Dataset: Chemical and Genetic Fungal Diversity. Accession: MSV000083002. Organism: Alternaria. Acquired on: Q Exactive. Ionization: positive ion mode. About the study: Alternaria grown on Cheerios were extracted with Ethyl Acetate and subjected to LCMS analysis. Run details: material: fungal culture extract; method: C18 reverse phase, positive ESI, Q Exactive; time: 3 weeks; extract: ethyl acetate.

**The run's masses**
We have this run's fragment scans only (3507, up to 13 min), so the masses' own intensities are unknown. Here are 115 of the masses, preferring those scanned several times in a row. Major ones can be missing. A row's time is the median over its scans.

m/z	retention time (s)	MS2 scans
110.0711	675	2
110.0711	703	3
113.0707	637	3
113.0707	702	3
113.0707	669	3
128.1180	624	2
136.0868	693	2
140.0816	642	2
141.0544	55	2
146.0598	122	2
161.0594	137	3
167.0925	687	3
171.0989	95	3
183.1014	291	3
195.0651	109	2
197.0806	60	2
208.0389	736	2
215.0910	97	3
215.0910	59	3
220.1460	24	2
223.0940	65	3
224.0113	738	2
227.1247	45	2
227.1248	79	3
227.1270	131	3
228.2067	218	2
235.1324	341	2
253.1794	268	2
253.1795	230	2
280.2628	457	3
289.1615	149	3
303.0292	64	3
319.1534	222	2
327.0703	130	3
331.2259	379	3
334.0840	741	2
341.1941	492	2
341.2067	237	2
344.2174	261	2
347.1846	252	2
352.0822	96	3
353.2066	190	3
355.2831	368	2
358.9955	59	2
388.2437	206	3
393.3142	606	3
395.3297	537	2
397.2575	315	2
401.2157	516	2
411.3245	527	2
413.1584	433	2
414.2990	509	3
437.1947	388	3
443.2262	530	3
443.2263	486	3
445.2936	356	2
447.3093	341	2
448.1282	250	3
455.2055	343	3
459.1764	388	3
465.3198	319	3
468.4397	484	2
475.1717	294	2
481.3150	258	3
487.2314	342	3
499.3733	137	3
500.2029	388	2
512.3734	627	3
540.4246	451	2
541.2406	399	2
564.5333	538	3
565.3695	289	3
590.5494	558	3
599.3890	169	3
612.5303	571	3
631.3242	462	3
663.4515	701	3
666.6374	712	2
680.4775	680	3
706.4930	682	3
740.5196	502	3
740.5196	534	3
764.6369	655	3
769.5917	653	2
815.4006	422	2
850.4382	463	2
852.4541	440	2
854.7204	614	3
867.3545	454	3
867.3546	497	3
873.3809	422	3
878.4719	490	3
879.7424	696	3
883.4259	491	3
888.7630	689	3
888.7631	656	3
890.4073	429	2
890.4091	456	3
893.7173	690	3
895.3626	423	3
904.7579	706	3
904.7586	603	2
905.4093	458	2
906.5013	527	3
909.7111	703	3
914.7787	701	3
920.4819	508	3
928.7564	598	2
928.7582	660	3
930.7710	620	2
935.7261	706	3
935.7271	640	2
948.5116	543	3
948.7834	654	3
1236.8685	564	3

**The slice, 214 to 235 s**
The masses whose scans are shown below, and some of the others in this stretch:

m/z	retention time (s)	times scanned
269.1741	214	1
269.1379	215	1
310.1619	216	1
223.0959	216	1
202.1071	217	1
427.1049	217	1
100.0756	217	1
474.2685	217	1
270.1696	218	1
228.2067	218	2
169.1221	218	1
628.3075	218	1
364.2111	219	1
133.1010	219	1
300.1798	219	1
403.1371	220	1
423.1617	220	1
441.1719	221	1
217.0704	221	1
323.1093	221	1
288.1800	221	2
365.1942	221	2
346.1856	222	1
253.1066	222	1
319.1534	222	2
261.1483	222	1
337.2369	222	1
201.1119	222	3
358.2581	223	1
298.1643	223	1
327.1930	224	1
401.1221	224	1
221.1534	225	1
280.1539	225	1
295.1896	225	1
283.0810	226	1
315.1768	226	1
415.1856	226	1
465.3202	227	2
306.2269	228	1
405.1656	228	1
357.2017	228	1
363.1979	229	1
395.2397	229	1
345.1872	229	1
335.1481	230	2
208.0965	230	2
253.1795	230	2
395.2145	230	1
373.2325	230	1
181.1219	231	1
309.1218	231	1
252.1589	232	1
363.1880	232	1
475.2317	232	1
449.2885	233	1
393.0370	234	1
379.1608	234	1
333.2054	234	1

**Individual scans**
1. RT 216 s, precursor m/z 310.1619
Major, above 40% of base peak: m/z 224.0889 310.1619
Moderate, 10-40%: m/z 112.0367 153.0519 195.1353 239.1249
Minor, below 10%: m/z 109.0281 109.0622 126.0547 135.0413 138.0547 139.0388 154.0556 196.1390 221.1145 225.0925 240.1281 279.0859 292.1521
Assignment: C14H25NNaO5+; most likely C14H25NO5 as [M+Na]+. No structure assigned. Confidence 0.98. Class: Carboxylic acids and derivatives.
Annotated peaks: 112.0367 C3H7NNaO2+ | 153.0519 C6H10NaO3+ | 195.1353 C10H20NaO2+ | 221.1145 C11H18NaO3+ (loss of C3H7NO2) | 224.0889 C9H15NNaO4+ (loss of C5H10O) | 239.1249 C11H20NaO4+ (loss of C3H5NO) | 310.1619 C14H25NNaO5+ precursor

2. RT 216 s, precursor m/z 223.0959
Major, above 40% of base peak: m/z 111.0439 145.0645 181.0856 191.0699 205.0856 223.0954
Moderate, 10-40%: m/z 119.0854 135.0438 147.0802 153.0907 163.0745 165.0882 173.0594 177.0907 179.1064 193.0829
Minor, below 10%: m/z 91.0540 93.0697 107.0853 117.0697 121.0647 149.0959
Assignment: Ion formula C12H15O4+; adduct and structure open. Confidence 1.00.
Annotated peaks: 91.0540 C7H7+ | 93.0697 C7H9+ | 107.0853 C8H11+ | 111.0439 C6H7O2+ | 117.0697 C9H9+ | 119.0854 C9H11+ | 121.0647 C8H9O+ | 135.0438 C8H7O2+ (loss of C4H8O2) | 145.0645 C10H9O+ (loss of C2H6O3) | 147.0802 C10H11O+ (loss of C2H4O3) | 149.0959 C10H13O+ (loss of C2H2O3) | 153.0907 C9H13O2+ (loss of C3H2O2) | 163.0745 C10H11O2+ (loss of C2H4O2) | 173.0594 C11H9O2+ | 177.0907 C11H13O2+ (loss of CH2O2) | 179.1064 C11H15O2+ (loss of CO2) | 181.0856 C10H13O3+ (loss of C2H2O) | 191.0699 C11H11O3+ (loss of CH4O) | 205.0856 C12H13O3+ (loss of H2O) | 223.0954 C12H15O4+ precursor

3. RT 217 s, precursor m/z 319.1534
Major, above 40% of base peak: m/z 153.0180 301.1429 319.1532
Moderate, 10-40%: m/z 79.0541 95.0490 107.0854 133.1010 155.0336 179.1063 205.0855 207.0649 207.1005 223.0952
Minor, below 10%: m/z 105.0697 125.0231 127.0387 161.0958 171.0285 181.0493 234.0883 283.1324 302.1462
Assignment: Ion formula C18H23O5+; adduct and structure open. Confidence 1.00.
Annotated peaks: 79.0541 C6H7+ | 95.0490 C6H7O+ | 105.0697 C8H9+ | 107.0854 C8H11+ | 125.0231 C6H5O3+ | 127.0387 C6H7O3+ | 133.1010 C10H13+ | 153.0180 C7H5O4+ | 155.0336 C7H7O4+ | 161.0958 C11H13O+ | 171.0285 C7H7O5+ | 179.1063 C11H15O2+ | 181.0493 C9H9O4+ | 205.0855 C12H13O3+ | 207.0649 C11H11O4+ | 207.1005 C12H15O3+ | 223.0952 C12H15O4+ (loss of C6H8O) | 234.0883 C13H14O4+• | 283.1324 C18H19O3+ (loss of 2 H2O) | 301.1429 C18H21O4+ (loss of H2O) | 319.1532 C18H23O5+ precursor

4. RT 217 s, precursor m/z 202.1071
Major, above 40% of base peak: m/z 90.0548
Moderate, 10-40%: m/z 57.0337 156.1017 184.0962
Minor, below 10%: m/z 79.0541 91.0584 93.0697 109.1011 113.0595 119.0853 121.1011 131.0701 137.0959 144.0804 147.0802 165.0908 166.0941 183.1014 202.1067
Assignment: Ion formula C9H16NO4+; adduct and structure open. Confidence 1.00. Class: Carboxylic acids and derivatives.
Annotated peaks: 57.0337 C3H5O+ | 90.0548 C3H8NO2+ | 131.0701 C6H11O3+ (loss of C3H5NO) | 156.1017 C8H14NO2+ (loss of CH2O2) | 184.0962 C9H14NO3+ (loss of H2O) | 202.1067 C9H16NO4+ precursor

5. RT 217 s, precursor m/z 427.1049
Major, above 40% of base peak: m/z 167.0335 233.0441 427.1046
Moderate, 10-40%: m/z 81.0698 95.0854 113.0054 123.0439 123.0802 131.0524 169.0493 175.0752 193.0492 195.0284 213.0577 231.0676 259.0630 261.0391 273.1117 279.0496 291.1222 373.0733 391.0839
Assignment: Ion formula C19H23O9S+; adduct and structure open. Confidence 0.99.
Annotated peaks: 81.0698 C6H9+ | 95.0854 C7H11+ | 113.0054 C5H5OS+ | 123.0439 C7H7O2+ | 123.0802 C8H11O+ | 131.0524 C6H11OS+ | 167.0335 C8H7O4+ | 169.0493 C8H9O4+ | 175.0752 C11H11O2+ | 193.0492 C10H9O4+ | 195.0284 C9H7O5+ | 213.0577 C10H13O3S+ | 231.0676 C10H15O4S+ | 233.0441 C12H9O5+ | 259.0630 C11H15O5S+ | 261.0391 C13H9O6+ | 273.1117 C16H17O4+ | 279.0496 C13H11O7+ | 291.1222 C16H19O5+ | 373.0733 C19H17O6S+ (loss of 3 H2O) | 391.0839 C19H19O7S+ (loss of 2 H2O) | 427.1046 C19H23O9S+ precursor

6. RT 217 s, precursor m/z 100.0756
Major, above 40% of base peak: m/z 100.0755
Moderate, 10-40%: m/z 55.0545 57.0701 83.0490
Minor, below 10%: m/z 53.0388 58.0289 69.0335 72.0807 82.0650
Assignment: Ion formula C5H10NO+; adduct and structure open. Confidence 1.00.
Annotated peaks: 55.0545 C4H7+ (loss of CH3NO) | 57.0701 C4H9+ (loss of HNCO) | 58.0289 C2H4NO+ (loss of C3H6) | 69.0335 C4H5O+ (loss of CH5N) | 72.0807 C4H10N+ (loss of CO) | 83.0490 C5H7O+ (loss of NH3) | 100.0755 C5H10NO+ precursor

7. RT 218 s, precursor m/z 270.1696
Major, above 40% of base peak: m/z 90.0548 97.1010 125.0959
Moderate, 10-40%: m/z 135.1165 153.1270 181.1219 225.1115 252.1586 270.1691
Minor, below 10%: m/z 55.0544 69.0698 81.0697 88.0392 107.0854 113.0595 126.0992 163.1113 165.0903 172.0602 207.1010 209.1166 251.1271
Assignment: Ion formula C14H24NO4+; adduct and structure open. Confidence 0.98.
Annotated peaks: 55.0544 C4H7+ | 69.0698 C5H9+ | 81.0697 C6H9+ | 88.0392 C3H6NO2+ | 90.0548 C3H8NO2+ | 97.1010 C7H13+ | 107.0854 C8H11+ | 125.0959 C8H13O+ | 135.1165 C10H15+ | 153.1270 C10H17O+ | 172.0602 C7H10NO4+ (loss of C7H14) | 181.1219 C11H17O2+ (loss of C3H7NO2) | 209.1166 C12H17O3+ (loss of C2H7NO) | 225.1115 C12H17O4+ (loss of C2H7N) | 252.1586 C14H22NO3+ (loss of H2O) | 270.1691 C14H24NO4+ precursor

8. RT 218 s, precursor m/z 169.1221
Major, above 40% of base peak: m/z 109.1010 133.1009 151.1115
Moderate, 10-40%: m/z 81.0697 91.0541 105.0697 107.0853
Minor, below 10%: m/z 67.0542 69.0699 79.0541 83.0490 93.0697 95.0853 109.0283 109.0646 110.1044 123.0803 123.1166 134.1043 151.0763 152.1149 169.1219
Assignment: Ion formula C10H17O2+; adduct and structure open. Confidence 1.00.
Annotated peaks: 67.0542 C5H7+ | 81.0697 C6H9+ (loss of C4H8O2) | 91.0541 C7H7+ | 93.0697 C7H9+ (loss of C3H8O2) | 105.0697 C8H9+ | 107.0853 C8H11+ (loss of C2H6O2) | 109.1010 C8H13+ (loss of C2H4O2) | 123.1166 C9H15+ (loss of CH2O2) | 133.1009 C10H13+ (loss of 2 H2O) | 151.1115 C10H15O+ (loss of H2O) | 169.1219 C10H17O2+ precursor

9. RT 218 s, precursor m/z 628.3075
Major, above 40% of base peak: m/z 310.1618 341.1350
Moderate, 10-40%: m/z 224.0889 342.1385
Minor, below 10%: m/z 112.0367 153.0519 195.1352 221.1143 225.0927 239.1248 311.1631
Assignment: Formula candidates: C32H47NNaO10+ 0.35. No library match.

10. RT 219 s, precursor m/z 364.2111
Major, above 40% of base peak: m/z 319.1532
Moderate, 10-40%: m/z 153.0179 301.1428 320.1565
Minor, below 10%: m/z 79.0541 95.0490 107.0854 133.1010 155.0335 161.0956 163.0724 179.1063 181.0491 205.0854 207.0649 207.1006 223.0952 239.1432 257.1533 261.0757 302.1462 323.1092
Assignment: Ion formula C20H30NO5+; adduct and structure open. Confidence 0.98.
Annotated peaks: 95.0490 C6H7O+ | 107.0854 C8H11+ | 133.1010 C10H13+ | 153.0179 C7H5O4+ | 155.0335 C7H7O4+ | 179.1063 C11H15O2+ | 205.0854 C12H13O3+ | 207.0649 C11H11O4+ | 207.1006 C12H15O3+ | 223.0952 C12H15O4+ | 301.1428 C18H21O4+ | 319.1532 C18H23O5+ (loss of C2H7N)

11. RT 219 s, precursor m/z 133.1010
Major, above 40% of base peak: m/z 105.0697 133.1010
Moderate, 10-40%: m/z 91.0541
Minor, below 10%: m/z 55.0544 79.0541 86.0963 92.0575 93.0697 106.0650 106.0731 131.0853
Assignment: Ion formula C10H13+; adduct and structure open. Confidence 1.00.
Annotated peaks: 79.0541 C6H7+ (loss of C4H6) | 91.0541 C7H7+ (loss of C3H6) | 105.0697 C8H9+ (loss of C2H4) | 133.1010 C10H13+ precursor

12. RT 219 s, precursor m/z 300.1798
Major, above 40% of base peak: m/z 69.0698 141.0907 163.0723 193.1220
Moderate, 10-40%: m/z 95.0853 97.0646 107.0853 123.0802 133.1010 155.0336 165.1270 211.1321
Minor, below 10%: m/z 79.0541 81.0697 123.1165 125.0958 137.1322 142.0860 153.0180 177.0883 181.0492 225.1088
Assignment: Ion formula C15H26NO5+; adduct and structure open. Confidence 1.00.
Annotated peaks: 69.0698 C5H9+ | 79.0541 C6H7+ | 81.0697 C6H9+ | 95.0853 C7H11+ | 97.0646 C6H9O+ | 107.0853 C8H11+ | 123.0802 C8H11O+ | 123.1165 C9H15+ | 125.0958 C8H13O+ | 133.1010 C10H13+ | 137.1322 C10H17+ | 141.0907 C8H13O2+ | 142.0860 C7H12NO2+ | 153.0180 C7H5O4+ | 155.0336 C7H7O4+ | 165.1270 C11H17O+ | 193.1220 C12H17O2+ | 211.1321 C12H19O3+ (loss of C3H7NO2)

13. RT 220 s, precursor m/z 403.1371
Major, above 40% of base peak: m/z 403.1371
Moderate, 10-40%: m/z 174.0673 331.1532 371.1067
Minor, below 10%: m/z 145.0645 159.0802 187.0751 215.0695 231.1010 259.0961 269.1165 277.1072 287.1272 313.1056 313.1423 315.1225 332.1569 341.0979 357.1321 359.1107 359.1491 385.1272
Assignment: C21H23O8+; most likely C21H22O8 as [M+H]+. No structure assigned. Confidence 0.94.
Annotated peaks: 145.0645 C10H9O+ | 159.0802 C11H11O+ | 174.0673 C11H10O2+• | 187.0751 C12H11O2+ | 215.0695 C13H11O3+ | 231.1010 C14H15O3+ | 259.0961 C15H15O4+ | 269.1165 C17H17O3+ | 277.1072 C15H17O5+ | 287.1272 C17H19O4+ | 313.1056 C18H17O5+ (loss of C3H6O3) | 313.1423 C19H21O4+ (loss of C2H2O4) | 315.1225 C18H19O5+ (loss of C3H4O3) | 331.1532 C19H23O5+ (loss of C2O3) | 357.1321 C20H21O6+ (loss of CH2O2) | 359.1107 C19H19O7+ (loss of C2H4O) | 359.1491 C20H23O6+ (loss of CO2) | 385.1272 C21H21O7+ (loss of H2O) | 403.1371 C21H23O8+ precursor

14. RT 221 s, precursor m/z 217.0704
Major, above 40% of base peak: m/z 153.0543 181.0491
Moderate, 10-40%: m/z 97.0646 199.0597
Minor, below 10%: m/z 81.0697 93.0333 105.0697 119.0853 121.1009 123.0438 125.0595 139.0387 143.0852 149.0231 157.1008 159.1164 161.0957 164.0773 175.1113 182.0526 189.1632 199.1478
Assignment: C9H13O6+; most likely C9H12O6 as [M+H]+. No structure assigned. Confidence 0.96.
Annotated peaks: 93.0333 C6H5O+ | 97.0646 C6H9O+ | 123.0438 C7H7O2+ (loss of C2H6O4) | 125.0595 C7H9O2+ (loss of C2H4O4) | 153.0543 C8H9O3+ (loss of CH2O2 + H2O) | 181.0491 C9H9O4+ (loss of 2 H2O) | 199.0597 C9H11O5+ (loss of H2O)

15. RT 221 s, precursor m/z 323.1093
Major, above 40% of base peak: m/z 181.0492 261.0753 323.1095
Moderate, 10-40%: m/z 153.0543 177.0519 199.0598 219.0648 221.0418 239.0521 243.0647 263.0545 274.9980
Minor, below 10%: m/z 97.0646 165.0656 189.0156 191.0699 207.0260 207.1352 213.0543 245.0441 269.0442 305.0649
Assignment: C14H20NaO7+; most likely C14H20O7 as [M+Na]+. No structure assigned. Confidence 0.94.
Annotated peaks: 97.0646 C6H9O+ | 153.0543 C8H9O3+ | 177.0519 C8H10NaO3+ | 181.0492 C9H9O4+ | 189.0156 C8H6NaO4+ | 191.0699 C11H11O3+ | 199.0598 C9H11O5+ | 207.0260 C8H8NaO5+ | 207.1352 C11H20NaO2+ | 213.0543 C13H9O3+ | 219.0648 C12H11O4+ | 221.0418 C9H10NaO5+ | 239.0521 C9H12NaO6+ (loss of C5H8O) | 323.1095 C14H20NaO7+ precursor

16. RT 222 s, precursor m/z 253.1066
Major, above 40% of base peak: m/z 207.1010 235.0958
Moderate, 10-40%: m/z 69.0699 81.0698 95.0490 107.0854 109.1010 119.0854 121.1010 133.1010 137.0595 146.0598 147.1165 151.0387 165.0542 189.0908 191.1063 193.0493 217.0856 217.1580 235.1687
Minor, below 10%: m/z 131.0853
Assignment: C13H17O5+; most likely C13H16O5 as [M+H]+. No structure assigned. Confidence 0.96.
Annotated peaks: 69.0699 C5H9+ | 81.0698 C6H9+ | 95.0490 C6H7O+ | 107.0854 C8H11+ | 109.1010 C8H13+ | 119.0854 C9H11+ | 121.1010 C9H13+ | 131.0853 C10H11+ | 133.1010 C10H13+ | 137.0595 C8H9O2+ | 147.1165 C11H15+ | 151.0387 C8H7O3+ | 165.0542 C9H9O3+ (loss of C4H8O2) | 189.0908 C12H13O2+ (loss of CH2O2 + H2O) | 191.1063 C12H15O2+ (loss of CH2O3) | 193.0493 C10H9O4+ (loss of C3H8O) | 207.1010 C12H15O3+ (loss of CH2O2) | 217.0856 C13H13O3+ (loss of 2 H2O) | 235.0958 C13H15O4+ (loss of H2O)

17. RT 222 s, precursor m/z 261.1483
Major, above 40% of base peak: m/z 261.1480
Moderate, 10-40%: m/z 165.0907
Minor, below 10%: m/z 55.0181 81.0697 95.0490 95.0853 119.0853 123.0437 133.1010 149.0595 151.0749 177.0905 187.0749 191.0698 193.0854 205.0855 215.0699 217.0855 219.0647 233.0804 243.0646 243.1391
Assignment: Ion formula C16H21O3+; adduct and structure open. Confidence 0.99.
Annotated peaks: 55.0181 C3H3O+ | 81.0697 C6H9+ | 95.0490 C6H7O+ | 95.0853 C7H11+ | 119.0853 C9H11+ | 123.0437 C7H7O2+ | 133.1010 C10H13+ | 149.0595 C9H9O2+ | 151.0749 C9H11O2+ | 165.0907 C10H13O2+ (loss of C6H8O) | 177.0905 C11H13O2+ (loss of C5H8O) | 187.0749 C12H11O2+ (loss of C4H10O) | 191.0698 C11H11O3+ (loss of C5H10) | 193.0854 C11H13O3+ (loss of C5H8) | 205.0855 C12H13O3+ (loss of C4H8) | 217.0855 C13H13O3+ (loss of C3H8) | 261.1480 C16H21O3+ precursor

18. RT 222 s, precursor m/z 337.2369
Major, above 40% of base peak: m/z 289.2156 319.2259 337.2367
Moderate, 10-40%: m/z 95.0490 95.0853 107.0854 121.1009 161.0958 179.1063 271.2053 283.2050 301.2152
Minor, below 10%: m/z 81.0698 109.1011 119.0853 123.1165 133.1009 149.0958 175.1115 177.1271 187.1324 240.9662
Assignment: Ion formula C20H33O4+; adduct and structure open. Confidence 1.00.
Annotated peaks: 81.0698 C6H9+ | 95.0490 C6H7O+ | 95.0853 C7H11+ | 107.0854 C8H11+ | 109.1011 C8H13+ | 119.0853 C9H11+ | 121.1009 C9H13+ | 123.1165 C9H15+ | 133.1009 C10H13+ | 149.0958 C10H13O+ | 161.0958 C11H13O+ | 175.1115 C12H15O+ | 177.1271 C12H17O+ | 179.1063 C11H15O2+ | 187.1324 C10H19O3+ | 271.2053 C19H27O+ | 283.2050 C20H27O+ (loss of 3 H2O) | 289.2156 C19H29O2+ (loss of CH4O2) | 301.2152 C20H29O2+ (loss of 2 H2O) | 319.2259 C20H31O3+ (loss of H2O) | 337.2367 C20H33O4+ precursor

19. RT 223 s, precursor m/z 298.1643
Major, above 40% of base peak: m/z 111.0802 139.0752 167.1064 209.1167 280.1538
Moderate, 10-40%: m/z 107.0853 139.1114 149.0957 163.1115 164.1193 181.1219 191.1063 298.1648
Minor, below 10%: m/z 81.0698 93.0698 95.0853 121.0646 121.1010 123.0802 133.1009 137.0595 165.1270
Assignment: Tentative composition C15H24NO5+. Confidence 0.77.
Annotated peaks: 81.0698 C6H9+ | 93.0698 C7H9+ | 95.0853 C7H11+ | 107.0853 C8H11+ | 111.0802 C7H11O+ | 121.0646 C8H9O+ | 121.1010 C9H13+ | 123.0802 C8H11O+ | 133.1009 C10H13+ | 137.0595 C8H9O2+ | 139.0752 C8H11O2+ | 139.1114 C9H15O+ | 149.0957 C10H13O+ | 163.1115 C11H15O+ | 164.1193 C11H16O+• | 165.1270 C11H17O+ | 167.1064 C10H15O2+ | 181.1219 C11H17O2+ | 191.1063 C12H15O2+ | 209.1167 C12H17O3+ (loss of C3H7NO2) | 280.1538 C15H22NO4+ (loss of H2O) | 298.1648 C15H24NO5+ precursor

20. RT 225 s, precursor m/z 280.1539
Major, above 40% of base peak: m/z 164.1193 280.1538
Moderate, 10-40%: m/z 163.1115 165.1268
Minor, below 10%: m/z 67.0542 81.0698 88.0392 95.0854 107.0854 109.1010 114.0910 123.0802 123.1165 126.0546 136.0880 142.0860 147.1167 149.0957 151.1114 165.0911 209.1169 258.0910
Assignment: Ion formula C15H22NO4+; adduct and structure open. Confidence 0.98.
Annotated peaks: 88.0392 C3H6NO2+ | 149.0957 C10H13O+ | 163.1115 C11H15O+ | 164.1193 C11H16O+• | 165.1268 C11H17O+ | 209.1169 C12H17O3+ (loss of C3H5NO) | 280.1538 C15H22NO4+ precursor

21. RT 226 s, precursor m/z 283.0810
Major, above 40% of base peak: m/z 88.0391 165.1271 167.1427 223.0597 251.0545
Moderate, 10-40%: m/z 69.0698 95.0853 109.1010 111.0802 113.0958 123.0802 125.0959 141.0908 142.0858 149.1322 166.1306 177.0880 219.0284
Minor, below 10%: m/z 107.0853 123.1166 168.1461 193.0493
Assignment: Tentative composition C13H15O7+. This ion alone may not settle the call.

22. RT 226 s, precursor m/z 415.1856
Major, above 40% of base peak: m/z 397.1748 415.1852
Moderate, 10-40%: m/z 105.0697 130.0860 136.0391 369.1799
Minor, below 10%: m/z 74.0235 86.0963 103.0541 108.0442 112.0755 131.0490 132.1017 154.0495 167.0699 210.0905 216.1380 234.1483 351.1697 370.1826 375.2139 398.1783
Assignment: C22H27N2O6+; most likely C22H26N2O6 as [M+H]+. No structure assigned. Confidence 0.99.
Annotated peaks: 74.0235 C2H4NO2+ | 86.0963 C5H12N+ | 103.0541 C8H7+ | 105.0697 C8H9+ | 108.0442 C6H6NO+ | 112.0755 C6H10NO+ | 130.0860 C6H12NO2+ | 131.0490 C9H7O+ | 132.1017 C6H14NO2+ | 136.0391 C7H6NO2+ | 154.0495 C7H8NO3+ | 167.0699 C9H11O3+ | 210.0905 C14H12NO+ | 216.1380 C14H18NO+ | 234.1483 C14H20NO2+ | 351.1697 C21H23N2O3+ (loss of CH2O2 + H2O) | 369.1799 C21H25N2O4+ (loss of CH2O2) | 397.1748 C22H25N2O5+ (loss of H2O) | 415.1852 C22H27N2O6+ precursor

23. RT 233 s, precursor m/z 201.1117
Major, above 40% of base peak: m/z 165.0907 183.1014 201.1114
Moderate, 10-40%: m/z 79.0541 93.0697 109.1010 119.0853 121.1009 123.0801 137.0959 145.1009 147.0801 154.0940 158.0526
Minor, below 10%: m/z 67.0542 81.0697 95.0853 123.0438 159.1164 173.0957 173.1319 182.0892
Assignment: Ion formula C10H17O4+; adduct and structure open. Confidence 1.00.
Annotated peaks: 67.0542 C5H7+ | 79.0541 C6H7+ | 81.0697 C6H9+ | 93.0697 C7H9+ | 95.0853 C7H11+ | 109.1010 C8H13+ (loss of C2H4O4) | 119.0853 C9H11+ | 121.1009 C9H13+ (loss of CH4O4) | 123.0438 C7H7O2+ | 123.0801 C8H11O+ (loss of C2H6O3) | 137.0959 C9H13O+ (loss of CH2O2 + H2O) | 147.0801 C10H11O+ (loss of 3 H2O) | 165.0907 C10H13O2+ (loss of 2 H2O) | 183.1014 C10H15O3+ (loss of H2O) | 201.1114 C10H17O4+ precursor

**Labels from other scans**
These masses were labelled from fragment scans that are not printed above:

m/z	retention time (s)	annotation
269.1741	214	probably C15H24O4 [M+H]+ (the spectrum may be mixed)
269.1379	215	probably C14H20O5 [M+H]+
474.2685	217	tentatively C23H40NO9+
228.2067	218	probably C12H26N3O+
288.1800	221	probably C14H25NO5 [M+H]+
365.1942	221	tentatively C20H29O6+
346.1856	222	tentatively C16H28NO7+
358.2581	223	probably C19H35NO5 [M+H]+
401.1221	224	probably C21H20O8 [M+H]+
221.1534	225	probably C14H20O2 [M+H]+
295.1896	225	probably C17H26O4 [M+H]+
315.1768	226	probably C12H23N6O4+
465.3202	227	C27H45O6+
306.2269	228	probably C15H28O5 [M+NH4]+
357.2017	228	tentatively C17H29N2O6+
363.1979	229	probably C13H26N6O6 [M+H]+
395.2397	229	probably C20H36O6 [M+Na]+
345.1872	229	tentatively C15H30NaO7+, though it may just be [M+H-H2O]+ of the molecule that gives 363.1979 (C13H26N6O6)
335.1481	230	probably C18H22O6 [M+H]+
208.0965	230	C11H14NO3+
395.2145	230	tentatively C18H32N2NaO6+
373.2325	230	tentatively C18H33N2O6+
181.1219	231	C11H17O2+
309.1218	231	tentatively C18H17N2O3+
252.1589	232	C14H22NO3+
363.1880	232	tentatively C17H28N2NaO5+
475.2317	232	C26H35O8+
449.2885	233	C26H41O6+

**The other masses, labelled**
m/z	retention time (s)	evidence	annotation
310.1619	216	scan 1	probably C14H25NO5 [M+Na]+
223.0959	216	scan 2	C12H15O4+
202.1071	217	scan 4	C9H16NO4+
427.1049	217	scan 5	C19H23O9S+
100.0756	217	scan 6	C5H10NO+
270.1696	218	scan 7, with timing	probably [M+H-H2O]+ of the molecule that gives 288.1800 (C14H25NO5)
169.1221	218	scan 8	C10H17O2+
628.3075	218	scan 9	unknown
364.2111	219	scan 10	C20H30NO5+
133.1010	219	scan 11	C10H13+
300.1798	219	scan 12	C15H26NO5+
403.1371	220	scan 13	probably C21H22O8 [M+H]+
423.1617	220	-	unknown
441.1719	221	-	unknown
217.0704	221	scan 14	probably C9H12O6 [M+H]+
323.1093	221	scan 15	probably C14H20O7 [M+Na]+
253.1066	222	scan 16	probably C13H16O5 [M+H]+
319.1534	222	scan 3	C18H23O5+
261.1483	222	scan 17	C16H21O3+
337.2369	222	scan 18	C20H33O4+
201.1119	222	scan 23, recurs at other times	C10H17O4+ (perhaps background, or a peak's tail)
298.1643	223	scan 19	tentatively C15H24NO5+
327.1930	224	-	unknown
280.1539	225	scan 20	C15H22NO4+
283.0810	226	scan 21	tentatively C13H15O7+
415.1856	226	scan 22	probably C22H26N2O6 [M+H]+
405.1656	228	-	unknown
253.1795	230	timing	probably [M+H-2H2O]+ of the molecule that gives 306.2269 (C15H28O5)
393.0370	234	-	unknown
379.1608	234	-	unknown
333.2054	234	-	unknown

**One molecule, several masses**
- At 221 s, 2 masses probably come from one molecule, C14H25NO5: 288.1800 [M+H]+ and 270.1696 [M+H-H2O]+.
- At 228 s, 2 masses probably come from one molecule, C15H28O5: 306.2269 [M+NH4]+ and 253.1795 [M+H-2H2O]+.